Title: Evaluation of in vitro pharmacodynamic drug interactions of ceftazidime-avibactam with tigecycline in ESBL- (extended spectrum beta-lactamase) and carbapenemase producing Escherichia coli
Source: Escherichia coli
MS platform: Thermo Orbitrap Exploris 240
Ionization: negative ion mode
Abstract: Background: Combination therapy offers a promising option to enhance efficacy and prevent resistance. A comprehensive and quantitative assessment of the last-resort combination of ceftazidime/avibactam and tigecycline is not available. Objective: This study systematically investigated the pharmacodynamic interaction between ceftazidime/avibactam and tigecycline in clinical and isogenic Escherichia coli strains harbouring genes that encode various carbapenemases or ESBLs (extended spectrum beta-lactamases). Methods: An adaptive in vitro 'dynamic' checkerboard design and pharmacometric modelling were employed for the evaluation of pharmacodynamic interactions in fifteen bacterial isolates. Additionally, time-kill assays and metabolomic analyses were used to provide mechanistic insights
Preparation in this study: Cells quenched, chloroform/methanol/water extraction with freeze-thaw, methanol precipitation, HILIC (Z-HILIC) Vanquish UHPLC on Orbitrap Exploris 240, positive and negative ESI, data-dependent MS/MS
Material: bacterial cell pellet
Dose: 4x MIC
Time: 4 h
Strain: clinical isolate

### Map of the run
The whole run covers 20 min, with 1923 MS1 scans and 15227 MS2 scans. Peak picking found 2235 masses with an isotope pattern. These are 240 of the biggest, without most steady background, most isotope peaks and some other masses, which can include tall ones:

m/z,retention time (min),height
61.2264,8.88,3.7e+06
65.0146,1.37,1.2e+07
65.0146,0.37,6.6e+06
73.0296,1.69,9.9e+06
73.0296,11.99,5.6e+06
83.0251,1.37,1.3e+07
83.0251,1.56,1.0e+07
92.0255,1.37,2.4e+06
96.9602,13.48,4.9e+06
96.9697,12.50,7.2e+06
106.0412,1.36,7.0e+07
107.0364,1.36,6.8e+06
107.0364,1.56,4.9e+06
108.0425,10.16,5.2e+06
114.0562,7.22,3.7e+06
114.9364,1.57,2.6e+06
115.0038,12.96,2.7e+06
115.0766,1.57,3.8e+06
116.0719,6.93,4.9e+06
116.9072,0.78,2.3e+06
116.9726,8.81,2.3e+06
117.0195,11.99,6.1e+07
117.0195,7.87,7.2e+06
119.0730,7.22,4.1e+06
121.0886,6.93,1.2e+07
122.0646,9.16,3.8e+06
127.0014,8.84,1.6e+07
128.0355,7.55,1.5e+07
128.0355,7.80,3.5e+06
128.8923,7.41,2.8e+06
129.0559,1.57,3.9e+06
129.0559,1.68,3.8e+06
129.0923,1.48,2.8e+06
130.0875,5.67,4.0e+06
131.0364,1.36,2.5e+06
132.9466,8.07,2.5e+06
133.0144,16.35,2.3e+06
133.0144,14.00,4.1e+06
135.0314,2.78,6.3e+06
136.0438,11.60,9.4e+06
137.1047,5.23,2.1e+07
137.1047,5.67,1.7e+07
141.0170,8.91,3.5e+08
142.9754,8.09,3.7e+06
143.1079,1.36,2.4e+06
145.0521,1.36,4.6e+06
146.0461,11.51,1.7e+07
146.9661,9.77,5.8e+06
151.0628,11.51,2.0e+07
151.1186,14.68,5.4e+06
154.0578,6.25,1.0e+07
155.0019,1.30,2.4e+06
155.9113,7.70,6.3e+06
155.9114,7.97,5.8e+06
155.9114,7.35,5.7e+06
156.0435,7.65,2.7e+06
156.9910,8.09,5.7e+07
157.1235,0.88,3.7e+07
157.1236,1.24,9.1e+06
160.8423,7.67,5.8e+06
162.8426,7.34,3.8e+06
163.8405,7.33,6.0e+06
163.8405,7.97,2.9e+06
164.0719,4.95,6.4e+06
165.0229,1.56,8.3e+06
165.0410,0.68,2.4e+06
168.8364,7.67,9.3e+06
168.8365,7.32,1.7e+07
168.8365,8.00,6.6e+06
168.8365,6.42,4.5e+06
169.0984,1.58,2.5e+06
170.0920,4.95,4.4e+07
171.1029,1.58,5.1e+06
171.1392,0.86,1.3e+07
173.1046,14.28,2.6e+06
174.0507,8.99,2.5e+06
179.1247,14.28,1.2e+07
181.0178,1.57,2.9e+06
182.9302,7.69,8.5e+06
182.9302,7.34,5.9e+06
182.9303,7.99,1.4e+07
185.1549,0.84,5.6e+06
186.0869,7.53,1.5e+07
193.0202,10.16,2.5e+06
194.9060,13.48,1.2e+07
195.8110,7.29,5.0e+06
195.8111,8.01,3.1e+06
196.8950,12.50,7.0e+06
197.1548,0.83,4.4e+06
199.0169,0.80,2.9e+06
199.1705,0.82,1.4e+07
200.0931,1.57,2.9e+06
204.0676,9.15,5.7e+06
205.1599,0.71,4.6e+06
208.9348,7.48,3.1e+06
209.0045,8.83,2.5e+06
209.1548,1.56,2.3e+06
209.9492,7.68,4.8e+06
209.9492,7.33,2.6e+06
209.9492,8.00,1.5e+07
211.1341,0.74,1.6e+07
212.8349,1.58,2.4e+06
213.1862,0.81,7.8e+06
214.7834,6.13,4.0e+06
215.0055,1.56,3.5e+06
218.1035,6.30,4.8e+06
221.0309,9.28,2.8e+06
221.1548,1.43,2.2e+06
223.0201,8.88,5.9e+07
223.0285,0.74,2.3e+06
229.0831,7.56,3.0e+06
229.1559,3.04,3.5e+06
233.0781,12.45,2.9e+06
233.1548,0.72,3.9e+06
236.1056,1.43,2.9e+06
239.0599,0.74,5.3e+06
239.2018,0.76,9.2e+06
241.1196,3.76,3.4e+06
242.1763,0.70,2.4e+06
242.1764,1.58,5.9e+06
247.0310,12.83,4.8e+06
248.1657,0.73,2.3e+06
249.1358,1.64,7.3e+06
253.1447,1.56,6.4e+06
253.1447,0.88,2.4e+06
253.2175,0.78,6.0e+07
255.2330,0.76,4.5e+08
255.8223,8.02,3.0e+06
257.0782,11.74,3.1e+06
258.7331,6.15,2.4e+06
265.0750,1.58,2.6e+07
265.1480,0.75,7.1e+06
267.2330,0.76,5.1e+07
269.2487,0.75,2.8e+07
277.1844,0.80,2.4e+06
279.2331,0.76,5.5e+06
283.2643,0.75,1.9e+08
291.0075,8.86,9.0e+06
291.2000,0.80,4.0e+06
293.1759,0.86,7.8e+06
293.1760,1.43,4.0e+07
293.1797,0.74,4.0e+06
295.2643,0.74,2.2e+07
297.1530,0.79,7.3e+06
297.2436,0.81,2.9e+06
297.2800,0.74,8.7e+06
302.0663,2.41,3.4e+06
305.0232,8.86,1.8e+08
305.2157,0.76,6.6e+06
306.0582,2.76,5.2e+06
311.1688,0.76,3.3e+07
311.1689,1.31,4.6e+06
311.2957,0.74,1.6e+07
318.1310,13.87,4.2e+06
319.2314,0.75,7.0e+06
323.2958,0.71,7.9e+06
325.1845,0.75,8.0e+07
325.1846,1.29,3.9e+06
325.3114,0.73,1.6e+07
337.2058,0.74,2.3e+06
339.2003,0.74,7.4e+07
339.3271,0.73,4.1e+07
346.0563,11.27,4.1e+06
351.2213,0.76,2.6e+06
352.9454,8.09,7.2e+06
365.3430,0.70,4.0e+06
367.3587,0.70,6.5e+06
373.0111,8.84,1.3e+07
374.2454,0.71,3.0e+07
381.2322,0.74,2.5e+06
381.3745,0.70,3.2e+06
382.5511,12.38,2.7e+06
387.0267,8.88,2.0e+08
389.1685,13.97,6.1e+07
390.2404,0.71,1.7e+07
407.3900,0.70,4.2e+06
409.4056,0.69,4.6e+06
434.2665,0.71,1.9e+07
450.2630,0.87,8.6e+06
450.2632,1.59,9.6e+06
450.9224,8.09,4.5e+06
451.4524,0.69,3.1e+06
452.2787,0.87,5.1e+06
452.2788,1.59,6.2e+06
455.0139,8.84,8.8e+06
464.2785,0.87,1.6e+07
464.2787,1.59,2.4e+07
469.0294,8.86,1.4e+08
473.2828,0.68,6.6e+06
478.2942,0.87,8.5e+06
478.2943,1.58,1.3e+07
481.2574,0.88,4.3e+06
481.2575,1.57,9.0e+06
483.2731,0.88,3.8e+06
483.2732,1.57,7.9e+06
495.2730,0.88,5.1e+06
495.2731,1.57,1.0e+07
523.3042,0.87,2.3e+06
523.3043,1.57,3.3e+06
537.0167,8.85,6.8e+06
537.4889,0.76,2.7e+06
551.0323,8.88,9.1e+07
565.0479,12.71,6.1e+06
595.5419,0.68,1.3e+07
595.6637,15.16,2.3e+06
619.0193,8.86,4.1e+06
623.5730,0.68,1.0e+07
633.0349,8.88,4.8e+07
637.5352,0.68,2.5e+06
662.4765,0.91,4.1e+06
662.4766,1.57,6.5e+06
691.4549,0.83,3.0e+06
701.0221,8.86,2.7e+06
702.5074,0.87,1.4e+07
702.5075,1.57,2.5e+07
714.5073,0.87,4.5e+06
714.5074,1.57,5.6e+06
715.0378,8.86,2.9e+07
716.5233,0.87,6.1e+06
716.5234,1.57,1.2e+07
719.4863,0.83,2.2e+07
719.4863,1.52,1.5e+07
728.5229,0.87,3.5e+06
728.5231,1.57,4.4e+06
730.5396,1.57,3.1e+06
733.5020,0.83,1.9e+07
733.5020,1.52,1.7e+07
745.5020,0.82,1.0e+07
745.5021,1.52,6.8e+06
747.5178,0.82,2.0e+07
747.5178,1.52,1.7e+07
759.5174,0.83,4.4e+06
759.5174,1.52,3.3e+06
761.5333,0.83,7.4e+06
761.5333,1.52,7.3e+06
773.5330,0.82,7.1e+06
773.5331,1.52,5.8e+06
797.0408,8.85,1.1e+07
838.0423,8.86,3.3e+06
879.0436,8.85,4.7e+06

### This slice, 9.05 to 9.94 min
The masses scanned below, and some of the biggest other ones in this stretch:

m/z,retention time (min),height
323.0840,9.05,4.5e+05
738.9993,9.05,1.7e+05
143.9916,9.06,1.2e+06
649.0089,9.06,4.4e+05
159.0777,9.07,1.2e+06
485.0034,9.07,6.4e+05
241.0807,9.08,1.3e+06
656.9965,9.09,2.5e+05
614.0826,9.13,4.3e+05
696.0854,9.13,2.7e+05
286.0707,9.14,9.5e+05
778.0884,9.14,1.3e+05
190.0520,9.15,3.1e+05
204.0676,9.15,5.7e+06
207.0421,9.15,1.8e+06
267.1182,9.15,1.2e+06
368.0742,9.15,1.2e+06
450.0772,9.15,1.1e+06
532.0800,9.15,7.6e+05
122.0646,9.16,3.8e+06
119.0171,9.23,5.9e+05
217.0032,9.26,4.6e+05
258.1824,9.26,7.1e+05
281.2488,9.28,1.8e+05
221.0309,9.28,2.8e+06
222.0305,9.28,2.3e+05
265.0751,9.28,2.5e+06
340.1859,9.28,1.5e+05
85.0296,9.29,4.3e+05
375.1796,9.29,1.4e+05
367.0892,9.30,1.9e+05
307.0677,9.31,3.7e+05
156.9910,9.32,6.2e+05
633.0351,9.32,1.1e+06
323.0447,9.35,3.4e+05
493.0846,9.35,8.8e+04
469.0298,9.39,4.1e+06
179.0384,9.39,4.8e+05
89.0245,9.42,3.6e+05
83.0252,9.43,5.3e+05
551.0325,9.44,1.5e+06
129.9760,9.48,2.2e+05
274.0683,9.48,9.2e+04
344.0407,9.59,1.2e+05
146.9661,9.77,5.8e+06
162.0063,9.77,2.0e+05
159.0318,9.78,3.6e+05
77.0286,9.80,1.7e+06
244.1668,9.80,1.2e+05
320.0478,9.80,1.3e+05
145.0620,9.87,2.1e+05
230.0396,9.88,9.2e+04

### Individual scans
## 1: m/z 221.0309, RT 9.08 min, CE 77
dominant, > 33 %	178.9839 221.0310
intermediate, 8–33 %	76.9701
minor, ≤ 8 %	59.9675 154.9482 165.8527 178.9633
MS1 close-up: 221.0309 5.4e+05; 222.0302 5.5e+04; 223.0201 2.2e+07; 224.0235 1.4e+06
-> Likely inorganic or metal-containing ion. Confidence 0.80.

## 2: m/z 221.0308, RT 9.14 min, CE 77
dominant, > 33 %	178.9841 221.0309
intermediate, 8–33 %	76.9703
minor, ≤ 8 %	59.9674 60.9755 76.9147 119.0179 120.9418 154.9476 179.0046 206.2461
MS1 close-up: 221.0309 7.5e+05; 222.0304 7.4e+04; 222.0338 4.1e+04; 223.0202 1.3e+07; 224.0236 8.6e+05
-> Likely inorganic or metal-containing ion. Confidence 0.80.

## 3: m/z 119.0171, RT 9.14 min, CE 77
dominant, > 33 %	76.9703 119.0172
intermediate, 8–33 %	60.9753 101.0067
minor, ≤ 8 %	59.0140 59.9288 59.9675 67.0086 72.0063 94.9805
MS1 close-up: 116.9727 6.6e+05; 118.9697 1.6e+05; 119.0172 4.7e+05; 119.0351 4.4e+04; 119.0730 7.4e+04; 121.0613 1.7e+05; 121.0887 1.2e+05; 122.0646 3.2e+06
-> Ion formula probably C4H7O2S-. Confidence 0.51. Likely class: Sulfonyls.
Peaks: m/z 119.0172 C4H7O2S- (precursor); m/z 101.0067 C4H5OS-; m/z 76.9703 CHO2S-; m/z 60.9753 CHOS-; m/z 59.0140 C2H3O2-

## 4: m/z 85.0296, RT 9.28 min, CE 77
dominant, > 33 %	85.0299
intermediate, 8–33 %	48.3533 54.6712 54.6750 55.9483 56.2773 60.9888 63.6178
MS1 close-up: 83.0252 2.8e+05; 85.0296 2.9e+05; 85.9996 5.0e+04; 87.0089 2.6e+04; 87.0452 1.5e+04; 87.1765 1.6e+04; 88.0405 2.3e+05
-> Composition C4H5O2-; not identified further. This scan alone may not settle the call. Some main peaks are unassigned, so the spectrum may be mixed.

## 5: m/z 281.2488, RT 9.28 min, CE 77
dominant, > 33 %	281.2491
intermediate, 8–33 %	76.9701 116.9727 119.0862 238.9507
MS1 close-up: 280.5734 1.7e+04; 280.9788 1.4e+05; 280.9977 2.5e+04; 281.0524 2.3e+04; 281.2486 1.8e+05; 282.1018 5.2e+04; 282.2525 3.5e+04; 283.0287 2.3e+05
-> Composition C18H33O2-; not identified further. The spectrum may be mixed.

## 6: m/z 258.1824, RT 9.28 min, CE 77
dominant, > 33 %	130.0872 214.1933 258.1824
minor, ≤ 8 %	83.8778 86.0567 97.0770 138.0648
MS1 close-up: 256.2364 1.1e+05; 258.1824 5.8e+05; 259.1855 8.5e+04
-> Tentatively H-Lys-Leu-OH, CC(C)CC(NC(=O)C(N)CCCCN)C(=O)O or a related isomer (C12H25N3O3, [M-H]-). Confidence 0.70. Likely class: Carboxylic acids and derivatives.
Peaks: m/z 258.1824 C12H24N3O3- (precursor); m/z 214.1933 C11H24N3O-; m/z 130.0872 C6H12NO2-; m/z 97.0770 C5H9N2-
Structure candidates for C12H25N3O3 [M-H]-, most likely first: H-Lys-Leu-OH, CC(C)CC(NC(=O)C(N)CCCCN)C(=O)O (0.17); Lysyl-Isoleucine, CCC(C)C(NC(=O)C(N)CCCCN)C(=O)O (0.06); something else (0.77)

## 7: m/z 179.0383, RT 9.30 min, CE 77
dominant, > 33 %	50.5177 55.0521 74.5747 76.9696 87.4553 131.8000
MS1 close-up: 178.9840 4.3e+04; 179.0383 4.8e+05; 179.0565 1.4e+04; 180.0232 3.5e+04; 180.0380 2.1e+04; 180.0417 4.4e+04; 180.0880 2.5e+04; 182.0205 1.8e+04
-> Ion formula probably C6H11O4S-. This scan alone may not settle the call.

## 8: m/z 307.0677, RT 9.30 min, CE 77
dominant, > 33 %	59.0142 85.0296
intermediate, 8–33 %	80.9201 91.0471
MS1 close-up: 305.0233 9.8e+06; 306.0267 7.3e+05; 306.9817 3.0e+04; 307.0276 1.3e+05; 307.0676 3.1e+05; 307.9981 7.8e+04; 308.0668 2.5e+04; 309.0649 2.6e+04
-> Ion formula probably C11H15O10-. Confidence 0.89.
Peaks: m/z 85.0296 C4H5O2-; m/z 59.0142 C2H3O2-
Structure candidates for C11H16O10 [M-H]-, most likely first: diacetyl 2-(2,3-dihydroxypropoxy)-3-hydroxybutanedioate, CC(=O)OC(=O)C(O)C(OCC(O)CO)C(=O)OC(C)=O (0.11); C=C(CC(=O)O)C(=O)OC(C(=O)O)C(O)C(O)C(O)CO (0.04); CC(=O)OC(C(=O)O)C(OC(C)=O)C(=O)OC(CO)CO (0.03); something else (0.82)

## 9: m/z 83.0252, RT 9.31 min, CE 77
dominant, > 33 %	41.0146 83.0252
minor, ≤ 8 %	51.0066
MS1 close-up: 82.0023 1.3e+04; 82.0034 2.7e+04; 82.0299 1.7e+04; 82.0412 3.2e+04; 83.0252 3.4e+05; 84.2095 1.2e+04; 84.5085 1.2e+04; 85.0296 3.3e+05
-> Composition C3H3N2O-; not identified further. This scan alone may not settle the call. Confidence 0.98.

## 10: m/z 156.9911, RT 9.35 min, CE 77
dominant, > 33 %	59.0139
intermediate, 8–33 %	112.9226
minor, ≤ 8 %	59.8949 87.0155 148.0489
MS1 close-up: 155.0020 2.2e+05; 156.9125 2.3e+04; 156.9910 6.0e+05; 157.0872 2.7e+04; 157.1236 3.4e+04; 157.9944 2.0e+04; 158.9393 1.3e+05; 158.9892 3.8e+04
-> Losses from the precursor: H3PO4 to 59.0139. No formula scored well. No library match.

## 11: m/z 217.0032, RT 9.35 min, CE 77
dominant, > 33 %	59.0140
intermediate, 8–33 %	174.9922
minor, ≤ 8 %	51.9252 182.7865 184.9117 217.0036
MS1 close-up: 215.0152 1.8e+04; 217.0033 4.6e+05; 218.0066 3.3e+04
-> Losses from the precursor: C2H2O to 174.9922. No formula scored well. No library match.

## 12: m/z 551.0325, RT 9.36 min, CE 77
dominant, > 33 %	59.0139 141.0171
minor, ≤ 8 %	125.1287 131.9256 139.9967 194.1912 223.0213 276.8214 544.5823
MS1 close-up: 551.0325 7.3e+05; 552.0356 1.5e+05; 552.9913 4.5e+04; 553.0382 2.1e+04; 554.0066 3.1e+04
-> Likely salt cluster ion: C14H21O14Na6-. Confidence 0.94.

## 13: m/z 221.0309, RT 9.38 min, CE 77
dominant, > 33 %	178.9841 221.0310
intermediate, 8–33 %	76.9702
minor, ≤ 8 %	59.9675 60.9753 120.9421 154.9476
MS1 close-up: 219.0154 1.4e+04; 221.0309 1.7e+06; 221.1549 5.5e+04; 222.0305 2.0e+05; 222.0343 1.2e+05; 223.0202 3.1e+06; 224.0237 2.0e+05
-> Likely inorganic or metal-containing ion. Confidence 0.80.

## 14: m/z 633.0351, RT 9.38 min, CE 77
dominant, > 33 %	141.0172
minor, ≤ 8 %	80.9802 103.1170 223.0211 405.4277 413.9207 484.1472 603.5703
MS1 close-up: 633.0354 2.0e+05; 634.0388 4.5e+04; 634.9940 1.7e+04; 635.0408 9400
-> Likely salt cluster ion: C16H24O16Na7-. This scan alone may not settle the call. Confidence 0.71.

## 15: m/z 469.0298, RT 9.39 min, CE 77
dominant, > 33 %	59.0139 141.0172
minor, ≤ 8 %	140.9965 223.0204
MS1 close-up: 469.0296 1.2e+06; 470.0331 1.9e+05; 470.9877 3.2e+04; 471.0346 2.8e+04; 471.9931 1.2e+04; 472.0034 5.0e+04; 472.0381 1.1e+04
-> Likely salt cluster ion: C12H18O12Na5-. Confidence 0.92.

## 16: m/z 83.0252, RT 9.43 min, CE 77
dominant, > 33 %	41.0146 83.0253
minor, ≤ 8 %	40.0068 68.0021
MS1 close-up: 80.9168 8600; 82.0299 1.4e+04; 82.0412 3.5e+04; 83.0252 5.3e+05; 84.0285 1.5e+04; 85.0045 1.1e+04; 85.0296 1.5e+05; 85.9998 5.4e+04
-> Ion C3H3N2O-, likely [M-H]- of C3H4N2O; structure open. Confidence 0.99.
Peaks: m/z 83.0253 C3H3N2O- (precursor); m/z 68.0021 C2N2O-•
Structure candidates for C3H4N2O [M-H]-, most likely first: N-cyanoacetamide, CC(=O)NC#N (0.43); something else (0.57)

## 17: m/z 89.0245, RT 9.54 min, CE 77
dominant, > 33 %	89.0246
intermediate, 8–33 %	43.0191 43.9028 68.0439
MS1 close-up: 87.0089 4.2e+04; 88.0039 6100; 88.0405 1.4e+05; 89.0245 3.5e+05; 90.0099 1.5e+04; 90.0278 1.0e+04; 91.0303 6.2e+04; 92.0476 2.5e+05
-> Composition C3H5O3-; not identified further. Confidence 1.00.
Peaks: m/z 89.0246 C3H5O3- (precursor); m/z 43.0191 C2H3O-

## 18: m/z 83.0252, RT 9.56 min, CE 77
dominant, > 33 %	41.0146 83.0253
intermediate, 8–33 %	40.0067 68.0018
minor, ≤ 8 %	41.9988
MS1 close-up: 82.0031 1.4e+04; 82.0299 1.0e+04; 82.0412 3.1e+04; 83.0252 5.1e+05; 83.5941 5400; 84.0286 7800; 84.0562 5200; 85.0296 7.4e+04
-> Ion C3H3N2O-, likely [M-H]- of C3H4N2O; structure open. Confidence 0.99.
Peaks: m/z 83.0253 C3H3N2O- (precursor); m/z 68.0018 C2N2O-•; m/z 41.9988 CNO-
Structure candidates for C3H4N2O [M-H]-, most likely first: N-cyanoacetamide, CC(=O)NC#N (0.43); something else (0.57)

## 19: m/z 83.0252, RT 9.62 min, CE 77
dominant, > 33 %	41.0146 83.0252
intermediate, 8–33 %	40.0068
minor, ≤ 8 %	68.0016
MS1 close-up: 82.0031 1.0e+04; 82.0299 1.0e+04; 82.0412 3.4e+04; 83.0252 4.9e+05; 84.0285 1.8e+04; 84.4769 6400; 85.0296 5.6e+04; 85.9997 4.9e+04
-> Ion C3H3N2O-, likely [M-H]- of C3H4N2O; structure open. Confidence 0.99.
Peaks: m/z 83.0252 C3H3N2O- (precursor); m/z 68.0016 C2N2O-•
Structure candidates for C3H4N2O [M-H]-, most likely first: N-cyanoacetamide, CC(=O)NC#N (0.43); something else (0.57)

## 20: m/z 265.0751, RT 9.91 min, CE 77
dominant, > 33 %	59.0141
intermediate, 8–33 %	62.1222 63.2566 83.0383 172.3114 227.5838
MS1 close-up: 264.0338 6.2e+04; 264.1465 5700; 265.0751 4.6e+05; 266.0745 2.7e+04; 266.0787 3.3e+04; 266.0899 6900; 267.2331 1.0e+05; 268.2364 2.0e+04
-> Ion formula probably C10H17O6S-. This scan alone may not settle the call. Some main peaks are unassigned, so the spectrum may be mixed.

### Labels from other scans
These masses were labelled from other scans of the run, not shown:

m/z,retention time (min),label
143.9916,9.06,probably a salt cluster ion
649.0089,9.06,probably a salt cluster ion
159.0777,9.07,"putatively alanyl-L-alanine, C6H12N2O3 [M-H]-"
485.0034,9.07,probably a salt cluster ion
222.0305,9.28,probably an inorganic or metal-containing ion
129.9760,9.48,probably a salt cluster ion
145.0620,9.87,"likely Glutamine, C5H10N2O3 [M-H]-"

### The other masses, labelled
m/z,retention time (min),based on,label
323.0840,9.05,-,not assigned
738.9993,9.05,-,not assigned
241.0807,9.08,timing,probably [M-H+CH3COONa]- of the molecule that gives 159.0777 (putatively alanyl-L-alanine)
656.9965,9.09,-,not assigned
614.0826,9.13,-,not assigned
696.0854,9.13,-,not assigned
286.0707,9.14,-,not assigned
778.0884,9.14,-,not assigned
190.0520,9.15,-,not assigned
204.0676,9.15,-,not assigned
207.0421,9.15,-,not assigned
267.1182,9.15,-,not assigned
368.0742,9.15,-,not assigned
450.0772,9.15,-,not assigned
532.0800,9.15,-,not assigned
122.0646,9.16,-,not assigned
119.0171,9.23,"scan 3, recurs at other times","tentatively C4H7O2S- (perhaps background, or a peak's tail)"
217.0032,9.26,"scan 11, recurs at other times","not assigned (perhaps background, or a peak's tail)"
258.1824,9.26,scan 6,"tentatively H-Lys-Leu-OH or an isomer, C12H25N3O3 [M-H]-"
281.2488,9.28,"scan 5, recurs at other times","probably C18H33O2- (the spectrum may be mixed) (perhaps background, or a peak's tail)"
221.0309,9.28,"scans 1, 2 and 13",probably an inorganic or metal-containing ion
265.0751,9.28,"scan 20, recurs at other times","tentatively C10H17O6S- (the spectrum may be mixed) (perhaps background, or a peak's tail)"
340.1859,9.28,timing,probably [M-H+CH3COONa]- of the molecule that gives 258.1824 (tentatively H-Lys-Leu-OH or an isomer)
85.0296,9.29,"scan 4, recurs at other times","probably C4H5O2- (the spectrum may be mixed) (perhaps background, or a peak's tail)"
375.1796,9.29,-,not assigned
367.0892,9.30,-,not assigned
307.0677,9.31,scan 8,tentatively C11H15O10-
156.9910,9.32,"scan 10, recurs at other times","not assigned (perhaps background, or a peak's tail)"
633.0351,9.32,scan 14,probably a salt cluster ion
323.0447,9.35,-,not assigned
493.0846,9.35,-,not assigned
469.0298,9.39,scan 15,probably a salt cluster ion
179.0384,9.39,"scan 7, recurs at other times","tentatively C6H11O4S- (perhaps background, or a peak's tail)"
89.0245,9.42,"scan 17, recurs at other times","C3H5O3- (perhaps background, or a peak's tail)"
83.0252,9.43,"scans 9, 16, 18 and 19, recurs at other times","probably C3H4N2O [M-H]- (perhaps background, or a peak's tail)"
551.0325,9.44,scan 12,probably a salt cluster ion
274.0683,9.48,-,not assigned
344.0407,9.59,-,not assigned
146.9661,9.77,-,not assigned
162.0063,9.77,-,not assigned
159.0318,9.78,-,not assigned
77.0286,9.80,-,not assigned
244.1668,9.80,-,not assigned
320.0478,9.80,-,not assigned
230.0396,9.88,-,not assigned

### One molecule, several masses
- At 9.07 min, 2 masses probably come from one molecule, putatively alanyl-L-alanine (C6H12N2O3): 159.0777 [M-H]- and 241.0807 [M-H+CH3COONa]-.
- At 9.26 min, 2 masses probably come from one molecule, tentatively H-Lys-Leu-OH or an isomer (C12H25N3O3): 258.1824 [M-H]- and 340.1859 [M-H+CH3COONa]-.